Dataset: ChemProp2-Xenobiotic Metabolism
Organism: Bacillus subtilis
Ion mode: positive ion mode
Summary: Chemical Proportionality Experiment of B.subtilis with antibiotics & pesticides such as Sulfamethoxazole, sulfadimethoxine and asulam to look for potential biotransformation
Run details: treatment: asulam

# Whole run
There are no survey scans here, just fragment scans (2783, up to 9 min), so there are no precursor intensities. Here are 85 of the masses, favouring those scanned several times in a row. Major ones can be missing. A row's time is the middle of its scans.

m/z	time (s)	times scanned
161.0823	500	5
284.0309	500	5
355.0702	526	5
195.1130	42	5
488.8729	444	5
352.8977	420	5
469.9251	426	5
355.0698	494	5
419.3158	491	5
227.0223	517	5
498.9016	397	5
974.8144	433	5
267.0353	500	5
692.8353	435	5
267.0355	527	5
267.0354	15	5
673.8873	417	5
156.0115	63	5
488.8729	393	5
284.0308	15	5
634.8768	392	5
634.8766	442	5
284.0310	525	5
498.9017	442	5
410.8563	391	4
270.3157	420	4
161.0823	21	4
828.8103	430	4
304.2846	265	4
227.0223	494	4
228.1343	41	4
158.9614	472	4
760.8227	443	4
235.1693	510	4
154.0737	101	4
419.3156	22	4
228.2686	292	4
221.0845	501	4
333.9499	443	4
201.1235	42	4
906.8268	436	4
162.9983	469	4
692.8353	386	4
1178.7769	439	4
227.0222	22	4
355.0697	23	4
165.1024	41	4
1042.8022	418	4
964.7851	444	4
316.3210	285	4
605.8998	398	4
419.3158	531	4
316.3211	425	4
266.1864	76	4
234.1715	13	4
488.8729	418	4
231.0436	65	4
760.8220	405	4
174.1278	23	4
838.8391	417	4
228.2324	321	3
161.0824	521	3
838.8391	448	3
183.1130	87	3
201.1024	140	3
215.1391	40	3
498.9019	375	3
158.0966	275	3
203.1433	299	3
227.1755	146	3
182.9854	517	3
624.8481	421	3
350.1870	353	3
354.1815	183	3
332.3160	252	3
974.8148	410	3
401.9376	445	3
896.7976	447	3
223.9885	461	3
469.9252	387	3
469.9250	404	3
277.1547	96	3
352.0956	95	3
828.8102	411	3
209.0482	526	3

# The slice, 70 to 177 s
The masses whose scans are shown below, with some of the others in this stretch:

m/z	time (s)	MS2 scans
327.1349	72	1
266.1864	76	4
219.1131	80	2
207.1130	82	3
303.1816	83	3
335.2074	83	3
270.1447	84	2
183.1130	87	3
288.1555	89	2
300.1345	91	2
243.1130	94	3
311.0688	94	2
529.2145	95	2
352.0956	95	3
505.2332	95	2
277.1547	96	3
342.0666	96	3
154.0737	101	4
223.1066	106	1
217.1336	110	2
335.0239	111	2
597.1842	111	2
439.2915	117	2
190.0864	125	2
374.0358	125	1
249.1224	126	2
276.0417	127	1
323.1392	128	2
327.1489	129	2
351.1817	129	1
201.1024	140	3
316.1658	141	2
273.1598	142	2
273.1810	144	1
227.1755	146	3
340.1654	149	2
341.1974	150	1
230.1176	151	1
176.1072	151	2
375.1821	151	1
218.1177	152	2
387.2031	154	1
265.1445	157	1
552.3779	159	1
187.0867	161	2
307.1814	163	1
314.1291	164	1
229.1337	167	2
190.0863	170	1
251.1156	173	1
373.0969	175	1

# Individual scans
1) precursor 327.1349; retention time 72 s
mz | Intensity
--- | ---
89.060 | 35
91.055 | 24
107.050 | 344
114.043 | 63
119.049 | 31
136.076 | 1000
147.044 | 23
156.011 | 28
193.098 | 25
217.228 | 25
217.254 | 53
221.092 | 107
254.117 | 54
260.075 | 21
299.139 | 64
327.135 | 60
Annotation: [M+H]+ of C18H18N2O4; probably O=C1NC(Cc2ccc(O)cc2)C(=O)NC1Cc1ccc(O)cc1 or a near isomer. Class: Carboxylic acids and derivatives.
Peaks: 107.050 C7H7O+ | 136.076 C8H10NO+ | 221.092 C11H13N2O3+ | 299.139 C17H19N2O3+ | 327.135 C18H19N2O4+ (precursor)

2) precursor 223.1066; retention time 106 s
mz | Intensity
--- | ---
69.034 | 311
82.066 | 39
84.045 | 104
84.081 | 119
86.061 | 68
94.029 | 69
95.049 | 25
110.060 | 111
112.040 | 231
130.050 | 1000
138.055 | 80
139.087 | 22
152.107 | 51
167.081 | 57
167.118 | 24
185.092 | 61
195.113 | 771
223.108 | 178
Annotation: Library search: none. Formula: undetermined. Mass differences fit CO to 195.113. Low-mass fragments fit 152.107 C9H14NO+, 138.055 C7H8NO2+, 130.050 C5H8NO3+, 112.040 C5H6NO2+, 110.060 C6H8NO+, 94.029 C5H4NO+, 86.061 C4H8NO+, 84.081 C5H10N+, 84.045 C4H6NO+.

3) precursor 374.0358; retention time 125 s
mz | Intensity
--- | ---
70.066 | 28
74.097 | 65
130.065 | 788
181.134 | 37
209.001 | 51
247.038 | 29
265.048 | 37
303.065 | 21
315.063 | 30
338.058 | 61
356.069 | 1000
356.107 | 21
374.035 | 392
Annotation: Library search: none. Formula: undetermined. Low-mass fragments fit 130.065 C9H8N+, 74.097 C4H12N+.

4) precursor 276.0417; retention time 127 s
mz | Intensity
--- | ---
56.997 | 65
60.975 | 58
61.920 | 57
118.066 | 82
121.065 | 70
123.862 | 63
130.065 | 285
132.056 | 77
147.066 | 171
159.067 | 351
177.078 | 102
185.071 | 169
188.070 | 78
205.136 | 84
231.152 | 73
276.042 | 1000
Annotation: Likely formula C10H11N3O3S ([M+Na]+, ion C10H11N3NaO3S+). Another ion of the same compound would help confirm this.
Peaks: 56.997 C2HO2+ | 60.975 CHOS+ | 118.066 C8H8N+ | 121.065 C8H9O+ | 130.065 C9H8N+ | 132.056 C7H6N3+ | 159.067 C8H10NNaO+• | 177.078 C10H11NO2+• | 276.042 C10H11N3NaO3S+ (precursor)

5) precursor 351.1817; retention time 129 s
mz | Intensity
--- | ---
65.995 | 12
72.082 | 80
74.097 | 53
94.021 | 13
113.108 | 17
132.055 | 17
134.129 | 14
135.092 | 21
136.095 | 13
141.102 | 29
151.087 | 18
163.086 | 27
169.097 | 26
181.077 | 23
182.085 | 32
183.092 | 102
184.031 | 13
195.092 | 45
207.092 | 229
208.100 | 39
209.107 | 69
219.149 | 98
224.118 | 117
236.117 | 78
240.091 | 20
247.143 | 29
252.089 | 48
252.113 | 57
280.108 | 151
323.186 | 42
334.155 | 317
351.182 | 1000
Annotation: Best ion formula, uncertain: C20H23N4O2+.
Peaks: 72.082 C4H10N+ | 74.097 C4H12N+ | 113.108 C6H13N2+ | 132.055 C7H6N3+ | 135.092 C8H11N2+ | 141.102 C7H13N2O+ | 151.087 C8H11N2O+ | 163.086 C9H11N2O+ | 169.097 C8H13N2O2+ | 181.077 C12H9N2+ | 182.085 C12H10N2+• | 183.092 C12H11N2+ | 195.092 C13H11N2+ | 207.092 C14H11N2+ | 208.100 C14H12N2+• | 209.107 C14H13N2+ | 219.149 C13H19N2O+ | 224.118 C14H14N3+ | 252.113 C15H14N3O+ | 280.108 C16H14N3O2+ | 334.155 C20H20N3O2+ | 351.182 C20H23N4O2+ (precursor)

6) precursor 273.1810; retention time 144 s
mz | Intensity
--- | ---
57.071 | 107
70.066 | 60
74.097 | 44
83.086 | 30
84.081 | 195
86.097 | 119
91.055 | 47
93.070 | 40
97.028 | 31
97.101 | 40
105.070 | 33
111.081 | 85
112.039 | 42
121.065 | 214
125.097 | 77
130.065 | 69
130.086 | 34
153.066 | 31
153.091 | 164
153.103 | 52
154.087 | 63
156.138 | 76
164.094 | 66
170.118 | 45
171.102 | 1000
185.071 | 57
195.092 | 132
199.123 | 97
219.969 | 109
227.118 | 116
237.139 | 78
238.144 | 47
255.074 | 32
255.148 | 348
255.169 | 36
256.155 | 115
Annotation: Best ion formula, uncertain: C13H25N2O4+.
Peaks: 57.071 C4H9+ | 70.066 C4H8N+ | 74.097 C4H12N+ | 84.081 C5H10N+ | 86.097 C5H12N+ | 91.055 C7H7+ | 111.081 C7H11O+ | 112.039 C5H6NO2+ | 121.065 C8H9O+ | 125.097 C8H13O+ | 130.065 C9H8N+ | 153.091 C9H13O2+ | 153.103 C8H13N2O+ | 154.087 C8H12NO2+ | 156.138 C9H18NO+ | 170.118 C9H16NO2+ | 171.102 C9H15O3+ | 238.144 C13H20NO3+ | 255.148 C13H21NO4+• | 256.155 C13H22NO4+

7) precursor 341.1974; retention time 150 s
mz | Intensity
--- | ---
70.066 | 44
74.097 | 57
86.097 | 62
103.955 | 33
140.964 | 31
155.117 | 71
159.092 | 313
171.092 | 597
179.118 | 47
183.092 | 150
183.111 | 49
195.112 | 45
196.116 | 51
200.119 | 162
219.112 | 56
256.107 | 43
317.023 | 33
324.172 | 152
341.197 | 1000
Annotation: Likely formula C19H24N4O2 ([M+H]+, ion C19H25N4O2+).
Peaks: 70.066 C4H8N+ | 74.097 C4H12N+ | 86.097 C5H12N+ | 155.117 C8H15N2O+ | 159.092 C10H11N2+ | 171.092 C11H11N2+ | 179.118 C10H15N2O+ | 183.092 C12H11N2+ | 195.112 C10H15N2O2+ | 200.119 C12H14N3+ | 219.112 C12H15N2O2+ | 324.172 C19H22N3O2+ | 341.197 C19H25N4O2+ (precursor)

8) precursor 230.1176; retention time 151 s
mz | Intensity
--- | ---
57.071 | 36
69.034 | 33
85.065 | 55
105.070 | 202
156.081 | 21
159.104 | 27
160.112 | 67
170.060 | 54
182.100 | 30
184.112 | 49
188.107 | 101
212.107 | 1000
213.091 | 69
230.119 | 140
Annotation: Likely formula C14H15NO2 ([M+H]+, ion C14H16NO2+).
Peaks: 85.065 C5H9O+ | 105.070 C8H9+ | 160.112 C11H14N+ | 170.060 C11H8NO+ | 184.112 C13H14N+ | 188.107 C12H14NO+ | 212.107 C14H14NO+ | 213.091 C14H13O2+ | 230.119 C14H16NO2+ (precursor)
Possible structures for C14H15NO2 [M+H]+ (probability): 6% 1-(1H-indol-3-yl)-4-methylpentane-1,2-dione, CC(C)CC(=O)C(=O)c1c[nH]c2ccccc12 | 4% C#Cc1ccccc1NC(=O)CCCC(C)=O (in silico) | 90% something else

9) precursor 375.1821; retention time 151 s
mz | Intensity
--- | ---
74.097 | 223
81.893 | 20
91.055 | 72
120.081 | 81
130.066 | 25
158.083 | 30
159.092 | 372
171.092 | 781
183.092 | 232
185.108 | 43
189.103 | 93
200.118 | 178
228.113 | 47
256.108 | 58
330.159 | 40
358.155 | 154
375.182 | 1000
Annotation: Likely formula C22H22N4O2 ([M+H]+, ion C22H23N4O2+).
Peaks: 74.097 C4H12N+ | 91.055 C7H7+ | 120.081 C8H10N+ | 159.092 C10H11N2+ | 171.092 C11H11N2+ | 183.092 C12H11N2+ | 185.108 C12H13N2+ | 189.103 C11H13N2O+ | 200.118 C12H14N3+ | 228.113 C13H14N3O+ | 256.108 C14H14N3O2+ | 358.155 C22H20N3O2+ | 375.182 C22H23N4O2+ (precursor)

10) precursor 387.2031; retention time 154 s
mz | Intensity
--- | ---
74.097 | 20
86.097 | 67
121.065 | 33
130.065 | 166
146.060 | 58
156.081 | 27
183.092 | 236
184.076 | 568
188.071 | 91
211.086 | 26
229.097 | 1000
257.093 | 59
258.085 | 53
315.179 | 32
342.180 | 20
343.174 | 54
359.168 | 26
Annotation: Best formula C20H26N4O4 as [M+H]+; not identified further.
Peaks: 86.097 C5H12N+ | 130.065 C9H8N+ | 146.060 C9H8NO+ | 183.092 C12H11N2+ | 184.076 C12H10NO+ | 188.071 C11H10NO2+ | 229.097 C13H13N2O2+ | 257.093 C14H13N2O3+

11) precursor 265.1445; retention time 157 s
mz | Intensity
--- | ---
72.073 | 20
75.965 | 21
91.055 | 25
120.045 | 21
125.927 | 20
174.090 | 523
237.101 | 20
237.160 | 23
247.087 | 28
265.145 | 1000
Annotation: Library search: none. Formula candidates: C16H17N4+, score 0.12.

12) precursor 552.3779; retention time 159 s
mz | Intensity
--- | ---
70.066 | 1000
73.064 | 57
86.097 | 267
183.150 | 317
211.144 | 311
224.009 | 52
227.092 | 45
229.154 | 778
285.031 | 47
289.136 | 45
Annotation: Composition C28H50N5O6+; not identified further. Class: Carboxylic acids and derivatives.
Peaks: 70.066 C4H8N+ | 86.097 C5H12N+ | 183.150 C10H19N2O+ | 211.144 C11H19N2O2+ | 227.092 C11H15O5+ | 229.154 C11H21N2O3+

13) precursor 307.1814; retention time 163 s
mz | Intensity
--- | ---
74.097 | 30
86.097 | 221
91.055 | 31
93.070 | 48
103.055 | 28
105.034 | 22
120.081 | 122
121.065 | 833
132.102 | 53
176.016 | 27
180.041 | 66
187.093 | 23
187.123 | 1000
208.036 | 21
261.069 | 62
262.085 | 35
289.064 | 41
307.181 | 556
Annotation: Composition C20H23N2O+; not identified further.
Peaks: 86.097 C5H12N+ | 93.070 C7H9+ | 120.081 C8H10N+ | 121.065 C8H9O+ | 187.123 C12H15N2+ | 307.181 C20H23N2O+ (precursor)

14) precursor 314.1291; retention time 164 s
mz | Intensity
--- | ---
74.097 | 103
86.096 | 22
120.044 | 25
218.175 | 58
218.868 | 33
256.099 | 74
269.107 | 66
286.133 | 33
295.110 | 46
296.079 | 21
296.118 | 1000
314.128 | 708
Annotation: Likely formula C20H15N3O ([M+H]+, ion C20H16N3O+).
Peaks: 296.118 C20H14N3+ | 314.128 C20H16N3O+ (precursor)

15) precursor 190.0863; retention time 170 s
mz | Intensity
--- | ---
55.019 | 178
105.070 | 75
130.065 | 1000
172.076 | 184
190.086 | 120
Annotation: Tentatively Indole-3-propionic acid, O=C(O)CCc1c[nH]c2ccccc12 or a related isomer (C11H11NO2, [M+H]+).
Peaks: 55.019 C3H3O+ | 105.070 C8H9+ | 130.065 C9H8N+ | 172.076 C11H10NO+ | 190.086 C11H12NO2+ (precursor)
Possible structures for C11H11NO2 [M+H]+ (probability): 48% Indole-3-propionic acid, O=C(O)CCc1c[nH]c2ccccc12 | 52% something else

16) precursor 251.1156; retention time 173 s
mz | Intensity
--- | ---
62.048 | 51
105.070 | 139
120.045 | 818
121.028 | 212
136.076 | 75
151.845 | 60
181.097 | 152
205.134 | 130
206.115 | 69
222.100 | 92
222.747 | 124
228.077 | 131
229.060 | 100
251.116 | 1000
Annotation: Likely formula C14H16N2O ([M+Na]+, ion C14H16N2NaO+). Class: Indoles and derivatives. Another ion of the same compound would help confirm this.
Peaks: 105.070 C8H9+ | 120.045 C7H6NO+ | 136.076 C8H10NO+ | 251.116 C14H16N2NaO+ (precursor)

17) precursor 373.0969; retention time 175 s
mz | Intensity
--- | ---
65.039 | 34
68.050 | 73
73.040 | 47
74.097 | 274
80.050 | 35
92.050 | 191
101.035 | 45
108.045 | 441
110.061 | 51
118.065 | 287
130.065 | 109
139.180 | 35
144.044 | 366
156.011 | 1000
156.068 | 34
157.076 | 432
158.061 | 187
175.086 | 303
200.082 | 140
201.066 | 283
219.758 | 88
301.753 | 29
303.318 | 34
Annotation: Likely formula C17H16N4O4S ([M+H]+, ion C17H17N4O4S+).
Peaks: 68.050 C4H6N+ | 73.040 C2H5N2O+ | 92.050 C6H6N+ | 101.035 C3H5N2O2+ | 108.045 C6H6NO+ | 110.061 C6H8NO+ | 118.065 C8H8N+ | 130.065 C9H8N+ | 144.044 C9H6NO+ | 156.011 C6H6NO2S+ | 157.076 C10H9N2+ | 158.061 C10H8NO+ | 175.086 C10H11N2O+ | 200.082 C11H10N3O+

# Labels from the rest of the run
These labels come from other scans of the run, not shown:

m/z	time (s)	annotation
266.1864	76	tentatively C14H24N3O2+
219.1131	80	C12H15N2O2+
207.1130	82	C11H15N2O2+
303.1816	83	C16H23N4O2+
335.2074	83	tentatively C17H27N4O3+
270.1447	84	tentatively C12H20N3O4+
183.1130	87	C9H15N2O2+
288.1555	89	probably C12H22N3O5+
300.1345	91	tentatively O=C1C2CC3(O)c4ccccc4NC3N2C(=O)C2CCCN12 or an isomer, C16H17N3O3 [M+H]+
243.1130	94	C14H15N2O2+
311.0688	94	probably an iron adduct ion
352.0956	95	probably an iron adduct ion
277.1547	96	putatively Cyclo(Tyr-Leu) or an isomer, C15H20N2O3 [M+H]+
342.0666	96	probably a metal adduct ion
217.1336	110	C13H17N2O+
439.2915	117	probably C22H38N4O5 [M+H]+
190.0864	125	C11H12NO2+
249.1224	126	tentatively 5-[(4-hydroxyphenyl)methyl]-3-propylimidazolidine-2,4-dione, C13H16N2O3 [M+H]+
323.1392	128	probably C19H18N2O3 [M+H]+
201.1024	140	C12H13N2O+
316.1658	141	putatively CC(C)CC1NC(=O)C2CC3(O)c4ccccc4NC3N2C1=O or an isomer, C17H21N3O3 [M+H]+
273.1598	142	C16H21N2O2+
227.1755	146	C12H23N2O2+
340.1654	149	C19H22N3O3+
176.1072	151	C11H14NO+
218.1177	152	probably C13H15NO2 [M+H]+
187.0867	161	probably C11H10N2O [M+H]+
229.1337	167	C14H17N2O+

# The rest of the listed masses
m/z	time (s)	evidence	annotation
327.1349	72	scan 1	likely O=C1NC(Cc2ccc(O)cc2)C(=O)NC1Cc1ccc(O)cc1 or an isomer, C18H18N2O4 [M+H]+
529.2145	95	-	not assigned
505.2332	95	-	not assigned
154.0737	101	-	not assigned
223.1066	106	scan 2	not assigned
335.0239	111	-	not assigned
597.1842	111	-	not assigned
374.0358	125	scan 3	not assigned
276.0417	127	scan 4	probably C10H11N3O3S [M+Na]+
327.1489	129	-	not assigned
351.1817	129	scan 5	tentatively C20H23N4O2+
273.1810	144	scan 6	tentatively C13H25N2O4+
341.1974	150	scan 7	probably C19H24N4O2 [M+H]+
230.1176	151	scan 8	probably C14H15NO2 [M+H]+
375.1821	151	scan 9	probably C22H22N4O2 [M+H]+
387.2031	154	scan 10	probably C20H26N4O4 [M+H]+
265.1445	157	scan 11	not assigned
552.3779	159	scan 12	C28H50N5O6+
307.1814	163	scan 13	C20H23N2O+
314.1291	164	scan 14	probably C20H15N3O [M+H]+
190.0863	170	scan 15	tentatively Indole-3-propionic acid or an isomer, C11H11NO2 [M+H]+
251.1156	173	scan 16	probably C14H16N2O [M+Na]+
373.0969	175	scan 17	probably C17H16N4O4S [M+H]+